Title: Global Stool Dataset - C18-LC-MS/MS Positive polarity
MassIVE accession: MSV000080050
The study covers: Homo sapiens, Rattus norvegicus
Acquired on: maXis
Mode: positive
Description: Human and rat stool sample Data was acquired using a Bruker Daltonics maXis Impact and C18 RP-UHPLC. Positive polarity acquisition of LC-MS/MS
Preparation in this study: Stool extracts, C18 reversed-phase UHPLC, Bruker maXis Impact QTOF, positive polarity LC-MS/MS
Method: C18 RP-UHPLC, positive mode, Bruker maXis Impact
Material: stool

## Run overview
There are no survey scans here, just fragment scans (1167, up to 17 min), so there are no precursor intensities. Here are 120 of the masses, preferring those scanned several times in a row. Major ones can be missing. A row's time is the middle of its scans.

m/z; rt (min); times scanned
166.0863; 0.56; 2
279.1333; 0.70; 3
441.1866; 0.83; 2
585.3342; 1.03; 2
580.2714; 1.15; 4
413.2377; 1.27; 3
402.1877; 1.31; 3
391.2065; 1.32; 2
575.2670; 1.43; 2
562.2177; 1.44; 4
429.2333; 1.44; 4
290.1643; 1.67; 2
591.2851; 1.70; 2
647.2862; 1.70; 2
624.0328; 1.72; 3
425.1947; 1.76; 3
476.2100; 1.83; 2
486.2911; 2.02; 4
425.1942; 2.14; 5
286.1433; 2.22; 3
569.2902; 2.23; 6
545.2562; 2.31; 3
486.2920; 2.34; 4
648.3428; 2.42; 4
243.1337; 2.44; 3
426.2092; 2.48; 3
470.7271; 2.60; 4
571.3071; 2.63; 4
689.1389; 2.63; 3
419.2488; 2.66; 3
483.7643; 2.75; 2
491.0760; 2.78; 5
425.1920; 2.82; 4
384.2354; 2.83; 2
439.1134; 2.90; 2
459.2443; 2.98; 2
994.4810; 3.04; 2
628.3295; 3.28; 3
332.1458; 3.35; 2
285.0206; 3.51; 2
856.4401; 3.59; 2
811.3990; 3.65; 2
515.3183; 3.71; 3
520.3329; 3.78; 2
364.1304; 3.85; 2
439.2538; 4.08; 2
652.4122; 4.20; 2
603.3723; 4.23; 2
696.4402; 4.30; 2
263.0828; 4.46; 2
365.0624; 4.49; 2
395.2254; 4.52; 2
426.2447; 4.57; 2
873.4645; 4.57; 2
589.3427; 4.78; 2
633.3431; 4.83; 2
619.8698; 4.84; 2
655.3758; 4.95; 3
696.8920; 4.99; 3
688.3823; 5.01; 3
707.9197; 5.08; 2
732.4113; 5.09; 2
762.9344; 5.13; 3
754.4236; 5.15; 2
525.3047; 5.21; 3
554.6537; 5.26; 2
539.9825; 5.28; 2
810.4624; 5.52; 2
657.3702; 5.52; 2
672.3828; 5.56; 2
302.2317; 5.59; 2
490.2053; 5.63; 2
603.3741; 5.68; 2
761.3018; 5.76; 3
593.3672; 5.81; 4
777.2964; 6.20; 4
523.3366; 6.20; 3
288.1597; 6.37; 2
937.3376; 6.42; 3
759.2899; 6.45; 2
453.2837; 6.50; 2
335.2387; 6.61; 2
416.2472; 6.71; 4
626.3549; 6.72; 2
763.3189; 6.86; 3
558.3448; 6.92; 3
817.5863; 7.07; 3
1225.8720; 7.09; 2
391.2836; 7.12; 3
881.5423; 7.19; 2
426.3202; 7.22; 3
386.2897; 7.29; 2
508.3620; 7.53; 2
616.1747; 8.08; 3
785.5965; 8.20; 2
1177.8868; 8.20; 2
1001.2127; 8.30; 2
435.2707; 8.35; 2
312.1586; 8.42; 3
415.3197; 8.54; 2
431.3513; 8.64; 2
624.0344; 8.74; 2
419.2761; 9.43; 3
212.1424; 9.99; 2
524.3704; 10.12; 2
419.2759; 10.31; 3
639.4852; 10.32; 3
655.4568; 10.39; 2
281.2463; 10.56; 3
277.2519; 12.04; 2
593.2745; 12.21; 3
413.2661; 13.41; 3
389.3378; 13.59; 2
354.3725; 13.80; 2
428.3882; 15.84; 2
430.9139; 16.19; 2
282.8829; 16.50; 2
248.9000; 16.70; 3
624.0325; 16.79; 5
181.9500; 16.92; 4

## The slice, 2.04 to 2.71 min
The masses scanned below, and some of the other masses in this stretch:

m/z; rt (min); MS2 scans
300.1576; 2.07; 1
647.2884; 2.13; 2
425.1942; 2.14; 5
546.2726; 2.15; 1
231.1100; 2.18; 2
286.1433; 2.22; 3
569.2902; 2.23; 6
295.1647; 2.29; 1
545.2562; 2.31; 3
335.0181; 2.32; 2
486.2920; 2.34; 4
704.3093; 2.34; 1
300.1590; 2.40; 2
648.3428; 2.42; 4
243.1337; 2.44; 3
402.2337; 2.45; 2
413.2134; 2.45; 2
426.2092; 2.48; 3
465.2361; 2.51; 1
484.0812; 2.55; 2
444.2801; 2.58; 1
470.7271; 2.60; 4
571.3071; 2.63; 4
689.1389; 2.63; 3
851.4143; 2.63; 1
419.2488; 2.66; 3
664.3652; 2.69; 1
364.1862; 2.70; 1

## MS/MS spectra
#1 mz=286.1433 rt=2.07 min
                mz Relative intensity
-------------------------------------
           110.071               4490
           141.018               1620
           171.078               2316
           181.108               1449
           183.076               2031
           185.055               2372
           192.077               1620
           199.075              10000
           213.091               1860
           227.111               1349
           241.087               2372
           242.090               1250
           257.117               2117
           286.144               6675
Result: Ion formula C17H20NO3+; adduct and structure open.

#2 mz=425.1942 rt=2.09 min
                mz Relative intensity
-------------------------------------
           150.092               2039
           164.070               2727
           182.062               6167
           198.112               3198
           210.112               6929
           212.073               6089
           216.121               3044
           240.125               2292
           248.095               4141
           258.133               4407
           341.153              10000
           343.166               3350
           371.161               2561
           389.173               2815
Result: Neutral losses: 2 H2O to 389.173, 3 H2O to 371.161.

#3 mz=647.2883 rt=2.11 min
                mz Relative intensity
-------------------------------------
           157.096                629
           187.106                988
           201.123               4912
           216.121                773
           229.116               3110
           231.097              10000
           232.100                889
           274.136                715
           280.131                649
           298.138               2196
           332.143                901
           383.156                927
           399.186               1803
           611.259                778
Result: C26H43N6O13+; most likely C26H42N6O13 as [M+H]+. No structure assigned. Class: Polypeptides.
Ranked candidates for C26H42N6O13 [M+H]+: CC(C)CC(NC(=O)C(N)CC(=O)O)C(=O)NC(CO)C(=O)NC(C(=O)N1CCCC1C(=O)NC(CC(=O)O)C(=O)O)C(C)O (in silico), p=11%; other, p=89%
Assigned peaks: 157.096 C7H13N2O2+; 201.123 C9H17N2O3+; 229.116 C8H15N5O3+•; 274.136 C6H20N5O7+; 298.138 C13H20N3O5+

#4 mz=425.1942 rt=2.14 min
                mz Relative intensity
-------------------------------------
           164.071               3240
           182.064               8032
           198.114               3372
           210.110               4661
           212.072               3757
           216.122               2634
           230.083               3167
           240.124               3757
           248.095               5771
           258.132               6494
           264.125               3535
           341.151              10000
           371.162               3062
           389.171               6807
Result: Neutral losses: 3 H2O to 371.162.

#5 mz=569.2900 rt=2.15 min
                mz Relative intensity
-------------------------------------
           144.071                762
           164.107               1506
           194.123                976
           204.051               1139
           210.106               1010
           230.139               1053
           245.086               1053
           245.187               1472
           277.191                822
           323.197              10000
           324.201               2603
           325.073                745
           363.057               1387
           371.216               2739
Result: By mass alone: 164.107 C10H14NO+.

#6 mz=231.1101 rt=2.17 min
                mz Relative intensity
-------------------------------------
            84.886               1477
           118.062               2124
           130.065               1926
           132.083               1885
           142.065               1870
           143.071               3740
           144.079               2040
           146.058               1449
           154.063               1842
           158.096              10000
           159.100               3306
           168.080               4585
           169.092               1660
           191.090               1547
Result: No annotation.

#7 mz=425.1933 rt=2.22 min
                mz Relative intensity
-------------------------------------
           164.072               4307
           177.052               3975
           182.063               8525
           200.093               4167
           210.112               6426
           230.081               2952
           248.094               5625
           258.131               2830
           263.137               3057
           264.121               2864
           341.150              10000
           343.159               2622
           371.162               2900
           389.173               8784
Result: Neutral losses: 2 H2O to 389.173, 3 H2O to 371.162.

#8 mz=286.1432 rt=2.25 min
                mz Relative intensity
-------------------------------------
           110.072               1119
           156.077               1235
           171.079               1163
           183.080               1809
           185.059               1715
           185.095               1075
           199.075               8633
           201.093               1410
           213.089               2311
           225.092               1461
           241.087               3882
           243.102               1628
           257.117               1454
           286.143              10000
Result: Ion formula C17H20NO3+; adduct and structure open.
Assigned peaks: 171.079 C12H11O+ loss of C5H9NO2; 183.080 C13H11O+ loss of C4H9NO2; 185.059 C12H9O2+ loss of C5H11NO; 185.095 C13H13O+ loss of C4H7NO2; 199.075 C13H11O2+ loss of C4H9NO; 241.087 C15H13O3+ loss of C2H7N; 243.102 C15H15O3+ loss of C2H5N; 257.117 C16H17O3+ loss of CH3N; 286.143 precursor

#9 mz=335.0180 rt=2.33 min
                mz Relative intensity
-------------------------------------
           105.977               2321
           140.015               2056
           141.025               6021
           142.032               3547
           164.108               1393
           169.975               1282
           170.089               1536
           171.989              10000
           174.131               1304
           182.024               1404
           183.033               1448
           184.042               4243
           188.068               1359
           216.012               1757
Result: Unknown.

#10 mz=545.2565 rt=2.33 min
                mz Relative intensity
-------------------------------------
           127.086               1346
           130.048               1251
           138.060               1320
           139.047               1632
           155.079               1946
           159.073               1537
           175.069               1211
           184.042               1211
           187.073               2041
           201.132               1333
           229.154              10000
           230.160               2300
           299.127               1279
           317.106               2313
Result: By mass alone: 127.086 C6H11N2O+.

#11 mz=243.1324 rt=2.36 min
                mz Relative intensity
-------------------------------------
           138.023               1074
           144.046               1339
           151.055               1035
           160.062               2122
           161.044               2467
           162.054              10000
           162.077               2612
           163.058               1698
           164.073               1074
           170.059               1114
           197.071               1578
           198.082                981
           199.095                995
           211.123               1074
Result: No annotation.

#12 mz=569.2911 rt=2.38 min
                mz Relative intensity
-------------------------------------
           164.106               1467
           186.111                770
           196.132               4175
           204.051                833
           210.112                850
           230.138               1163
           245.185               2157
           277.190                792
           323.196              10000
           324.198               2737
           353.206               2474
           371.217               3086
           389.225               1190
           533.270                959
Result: Neutral losses: C6H12O6 to 389.225, C12H20O10 to 245.185.

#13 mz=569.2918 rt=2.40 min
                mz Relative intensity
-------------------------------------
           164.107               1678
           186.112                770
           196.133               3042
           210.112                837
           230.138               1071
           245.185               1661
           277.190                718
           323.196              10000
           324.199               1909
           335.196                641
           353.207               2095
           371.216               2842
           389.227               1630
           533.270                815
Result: Neutral losses: C6H12O6 to 389.227, C12H20O10 to 245.185.

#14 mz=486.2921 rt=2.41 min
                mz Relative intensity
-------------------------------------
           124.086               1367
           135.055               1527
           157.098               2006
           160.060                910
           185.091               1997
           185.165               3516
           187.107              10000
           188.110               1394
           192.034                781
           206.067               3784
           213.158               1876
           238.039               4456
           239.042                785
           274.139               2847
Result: C22H40N5O7+; most likely C22H39N5O7 as [M+H]+. No structure assigned. A better scan would help confirm this.
Ranked candidates for C22H39N5O7 [M+H]+: CC(C)CC(NC(=O)C(N)C(C)C)C(=O)NC(CO)C(=O)N1CCCC1C(=O)NC(C)C(=O)O, p=12%; other, p=88%
Assigned peaks: 124.086 C6H10N3+; 135.055 C7H7N2O+; 157.098 C7H13N2O2+; 160.060 C6H10NO4+; 185.091 C8H13N2O3+; 185.165 C10H21N2O+; 187.107 C8H15N2O3+; 206.067 C8H8N5O2+; 213.158 C11H21N2O2+; 274.139 C11H20N3O5+

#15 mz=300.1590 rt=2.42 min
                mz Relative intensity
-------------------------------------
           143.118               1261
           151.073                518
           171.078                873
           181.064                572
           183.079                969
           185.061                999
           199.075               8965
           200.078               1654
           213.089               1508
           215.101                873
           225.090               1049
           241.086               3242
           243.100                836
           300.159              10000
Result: Ion formula C18H22NO3+; adduct and structure open. A better scan would help confirm this.
Assigned peaks: 181.064 C13H9O+ loss of C5H13NO2; 183.079 C13H11O+ loss of C5H11NO2; 199.075 C13H11O2+ loss of C5H11NO; 225.090 C15H13O2+ loss of C3H9NO; 241.086 C15H13O3+ loss of C3H9N; 243.100 C15H15O3+ loss of C3H7N; 300.159 precursor

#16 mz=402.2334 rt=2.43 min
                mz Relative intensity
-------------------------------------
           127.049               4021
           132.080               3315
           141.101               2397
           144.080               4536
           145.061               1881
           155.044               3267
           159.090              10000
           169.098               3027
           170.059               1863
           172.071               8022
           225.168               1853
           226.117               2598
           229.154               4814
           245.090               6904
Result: By mass alone: 172.071 C6H10N3O3+, 155.044 C6H7N2O3+, 144.080 C10H10N+, 132.080 C9H10N+.

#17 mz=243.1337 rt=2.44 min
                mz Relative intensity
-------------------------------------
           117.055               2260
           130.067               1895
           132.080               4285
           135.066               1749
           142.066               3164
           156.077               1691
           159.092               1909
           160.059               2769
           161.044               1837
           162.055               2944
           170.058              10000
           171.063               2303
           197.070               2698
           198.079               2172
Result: Best ion formula, uncertain: C11H19N2O4+. Another ion of the same compound would help confirm this.

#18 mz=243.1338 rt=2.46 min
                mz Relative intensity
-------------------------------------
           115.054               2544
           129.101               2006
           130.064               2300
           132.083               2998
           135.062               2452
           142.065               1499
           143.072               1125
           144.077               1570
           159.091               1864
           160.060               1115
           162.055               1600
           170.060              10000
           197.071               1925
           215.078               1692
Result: Best ion formula, uncertain: C11H19N2O4+. Another ion of the same compound would help confirm this. Some main peaks are unassigned, so the spectrum may be mixed.

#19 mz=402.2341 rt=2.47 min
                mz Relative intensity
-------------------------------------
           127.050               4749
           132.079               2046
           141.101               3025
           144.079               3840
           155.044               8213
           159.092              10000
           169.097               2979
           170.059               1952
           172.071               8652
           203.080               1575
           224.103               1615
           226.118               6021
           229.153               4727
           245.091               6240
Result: By mass alone: 172.071 C6H10N3O3+, 159.092 C10H11N2+, 127.050 C5H7N2O2+.

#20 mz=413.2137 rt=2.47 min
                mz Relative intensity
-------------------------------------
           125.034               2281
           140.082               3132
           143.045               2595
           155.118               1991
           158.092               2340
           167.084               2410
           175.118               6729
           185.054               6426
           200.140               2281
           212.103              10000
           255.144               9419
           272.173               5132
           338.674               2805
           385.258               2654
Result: By mass alone: 155.118 C8H15N2O+, 143.045 C5H7N2O3+, 125.034 C5H5N2O2+.

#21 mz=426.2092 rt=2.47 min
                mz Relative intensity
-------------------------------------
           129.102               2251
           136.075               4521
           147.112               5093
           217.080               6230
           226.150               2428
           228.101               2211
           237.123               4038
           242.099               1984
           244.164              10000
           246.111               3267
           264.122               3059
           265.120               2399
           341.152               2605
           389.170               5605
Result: By mass alone: 147.112 C6H15N2O2+.

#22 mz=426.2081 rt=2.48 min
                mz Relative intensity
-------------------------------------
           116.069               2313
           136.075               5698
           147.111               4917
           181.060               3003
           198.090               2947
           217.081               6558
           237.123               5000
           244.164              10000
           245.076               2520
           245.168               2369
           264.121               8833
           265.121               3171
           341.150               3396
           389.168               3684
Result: By mass alone: 116.069 C5H10NO2+.

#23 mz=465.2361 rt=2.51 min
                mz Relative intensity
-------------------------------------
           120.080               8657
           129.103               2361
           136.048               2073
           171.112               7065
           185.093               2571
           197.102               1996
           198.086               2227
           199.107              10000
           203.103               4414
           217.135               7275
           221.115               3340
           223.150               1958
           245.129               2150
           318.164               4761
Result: By mass alone: 129.103 C6H13N2O+, 120.080 C8H10N+.

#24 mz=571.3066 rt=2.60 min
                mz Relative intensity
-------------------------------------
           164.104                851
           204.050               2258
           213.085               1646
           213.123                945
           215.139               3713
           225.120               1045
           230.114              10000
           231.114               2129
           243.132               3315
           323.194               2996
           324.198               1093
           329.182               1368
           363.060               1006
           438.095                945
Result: C25H43N6O9+; most likely C25H42N6O9 as [M+H]+. No structure assigned.
Ranked candidates for C25H42N6O9 [M+H]+: CCC(C)C(NC(=O)C(N)CCC(=O)O)C(=O)NC(C(=O)N1CCCC1C(=O)NC(CC(N)=O)C(=O)O)C(C)C, p=49%; other, p=51%
Assigned peaks: 213.123 C10H17N2O3+; 215.139 C10H19N2O3+; 225.120 C6H17N4O5+; 230.114 C9H16N3O4+; 243.132 C11H19N2O4+

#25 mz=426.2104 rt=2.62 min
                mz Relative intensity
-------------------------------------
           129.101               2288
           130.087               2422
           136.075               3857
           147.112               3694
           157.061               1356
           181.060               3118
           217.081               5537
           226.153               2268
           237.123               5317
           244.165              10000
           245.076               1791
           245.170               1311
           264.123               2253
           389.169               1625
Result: By mass alone: 157.061 C6H9N2O3+, 147.112 C6H15N2O2+, 130.087 C6H12NO2+.

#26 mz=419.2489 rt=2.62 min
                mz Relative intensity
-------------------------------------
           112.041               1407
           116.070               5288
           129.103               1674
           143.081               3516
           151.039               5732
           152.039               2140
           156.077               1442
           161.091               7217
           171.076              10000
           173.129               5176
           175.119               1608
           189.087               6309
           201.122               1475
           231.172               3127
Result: Tentatively CC(C)CC(NC(=O)C(NC(=O)C(NC(=O)C(N)CO)C(C)O)C(C)C)C(=O)O or a related isomer (C18H34N4O7, [M+H]+). A better scan would help confirm this.
Ranked candidates for C18H34N4O7 [M+H]+: CC(C)CC(NC(=O)C(NC(=O)C(NC(=O)C(N)CO)C(C)O)C(C)C)C(=O)O, p=18%; CCC(C)C(NC(=O)C(NC(=O)C(NC(=O)C(N)CO)C(C)O)C(C)C)C(=O)O (in silico), p=3%; other, p=79%
Assigned peaks: 116.070 C5H10NO2+; 143.081 C6H11N2O2+; 151.039 C8H7O3+; 156.077 C6H10N3O2+; 161.091 C6H13N2O3+; 171.076 C7H11N2O3+; 175.119 C6H15N4O2+; 189.087 C7H13N2O4+; 201.122 C9H17N2O3+

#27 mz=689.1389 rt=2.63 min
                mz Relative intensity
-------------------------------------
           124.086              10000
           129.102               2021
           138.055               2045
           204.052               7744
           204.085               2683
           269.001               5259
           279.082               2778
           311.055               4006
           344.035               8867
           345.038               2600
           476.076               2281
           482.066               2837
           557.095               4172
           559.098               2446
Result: Neutral losses: C5H8O4 to 557.095. By mass alone: 138.055 C7H8NO2+, 129.102 C6H13N2O+, 124.086 C6H10N3+.

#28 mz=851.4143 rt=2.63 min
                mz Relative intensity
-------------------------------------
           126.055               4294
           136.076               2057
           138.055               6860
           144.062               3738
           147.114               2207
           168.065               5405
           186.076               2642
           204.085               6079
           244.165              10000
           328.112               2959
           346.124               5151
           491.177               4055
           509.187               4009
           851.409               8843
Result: By mass alone: 136.076 C8H10NO+, 126.055 C6H8NO2+.

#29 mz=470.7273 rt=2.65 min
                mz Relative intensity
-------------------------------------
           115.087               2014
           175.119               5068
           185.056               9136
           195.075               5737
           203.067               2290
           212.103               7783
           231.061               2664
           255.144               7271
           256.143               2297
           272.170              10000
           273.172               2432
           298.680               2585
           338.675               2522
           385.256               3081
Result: By mass alone: 115.087 C5H11N2O+.

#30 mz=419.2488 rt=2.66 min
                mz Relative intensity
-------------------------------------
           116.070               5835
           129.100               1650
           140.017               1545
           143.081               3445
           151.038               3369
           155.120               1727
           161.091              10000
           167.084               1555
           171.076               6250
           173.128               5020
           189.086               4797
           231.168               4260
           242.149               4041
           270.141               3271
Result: Tentatively CC(C)CC(NC(=O)C(NC(=O)C(NC(=O)C(N)CO)C(C)O)C(C)C)C(=O)O or a related isomer (C18H34N4O7, [M+H]+).
Ranked candidates for C18H34N4O7 [M+H]+: CC(C)CC(NC(=O)C(NC(=O)C(NC(=O)C(N)CO)C(C)O)C(C)C)C(=O)O, p=21%; CCC(C)C(NC(=O)C(NC(=O)C(NC(=O)C(N)CO)C(C)O)C(C)C)C(=O)O (in silico), p=4%; other, p=75%
Assigned peaks: 116.070 C5H10NO2+; 143.081 C6H11N2O2+; 151.038 C8H7O3+; 161.091 C6H13N2O3+; 171.076 C7H11N2O3+; 173.128 C8H17N2O2+; 189.086 C7H13N2O4+; 242.149 C11H20N3O3+ loss of C7H15NO4

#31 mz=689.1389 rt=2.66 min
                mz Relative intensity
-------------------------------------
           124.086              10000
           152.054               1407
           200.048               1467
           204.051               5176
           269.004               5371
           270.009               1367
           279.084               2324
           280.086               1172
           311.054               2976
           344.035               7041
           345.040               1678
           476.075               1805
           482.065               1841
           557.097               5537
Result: Neutral losses: C5H8O4 to 557.097. By mass alone: 124.086 C6H10N3+.

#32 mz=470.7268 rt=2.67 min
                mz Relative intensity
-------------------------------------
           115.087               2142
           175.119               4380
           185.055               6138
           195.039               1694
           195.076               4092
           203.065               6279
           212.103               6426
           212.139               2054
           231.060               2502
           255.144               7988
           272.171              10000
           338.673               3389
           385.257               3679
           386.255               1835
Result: No confident match or formula.

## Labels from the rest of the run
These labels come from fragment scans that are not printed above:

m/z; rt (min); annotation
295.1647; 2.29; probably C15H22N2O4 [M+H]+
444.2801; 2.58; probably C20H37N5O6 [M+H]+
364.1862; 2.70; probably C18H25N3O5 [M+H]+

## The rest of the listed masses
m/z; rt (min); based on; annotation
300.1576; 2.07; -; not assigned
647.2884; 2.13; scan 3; probably C26H42N6O13 [M+H]+
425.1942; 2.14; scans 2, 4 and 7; not assigned
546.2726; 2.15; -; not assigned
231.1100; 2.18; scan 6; not assigned
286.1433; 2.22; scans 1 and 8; probably C17H20NO3+
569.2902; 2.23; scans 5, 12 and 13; not assigned
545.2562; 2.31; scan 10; not assigned
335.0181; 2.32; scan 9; not assigned
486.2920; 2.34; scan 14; probably C22H39N5O7 [M+H]+
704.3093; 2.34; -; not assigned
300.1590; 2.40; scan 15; probably C18H22NO3+
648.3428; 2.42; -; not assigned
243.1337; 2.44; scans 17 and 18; tentatively C11H19N2O4+
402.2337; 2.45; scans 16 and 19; not assigned
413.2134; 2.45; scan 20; not assigned
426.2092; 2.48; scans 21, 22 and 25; not assigned
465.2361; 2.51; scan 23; not assigned
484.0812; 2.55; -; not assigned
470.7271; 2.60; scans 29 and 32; not assigned
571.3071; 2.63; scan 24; probably C25H42N6O9 [M+H]+
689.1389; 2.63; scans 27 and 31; not assigned
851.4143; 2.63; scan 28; not assigned
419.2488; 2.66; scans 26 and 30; tentatively CC(C)CC(NC(=O)C(NC(=O)C(NC(=O)C(N)CO)C(C)O)C(C)C)C(=O)O or an isomer, C18H34N4O7 [M+H]+
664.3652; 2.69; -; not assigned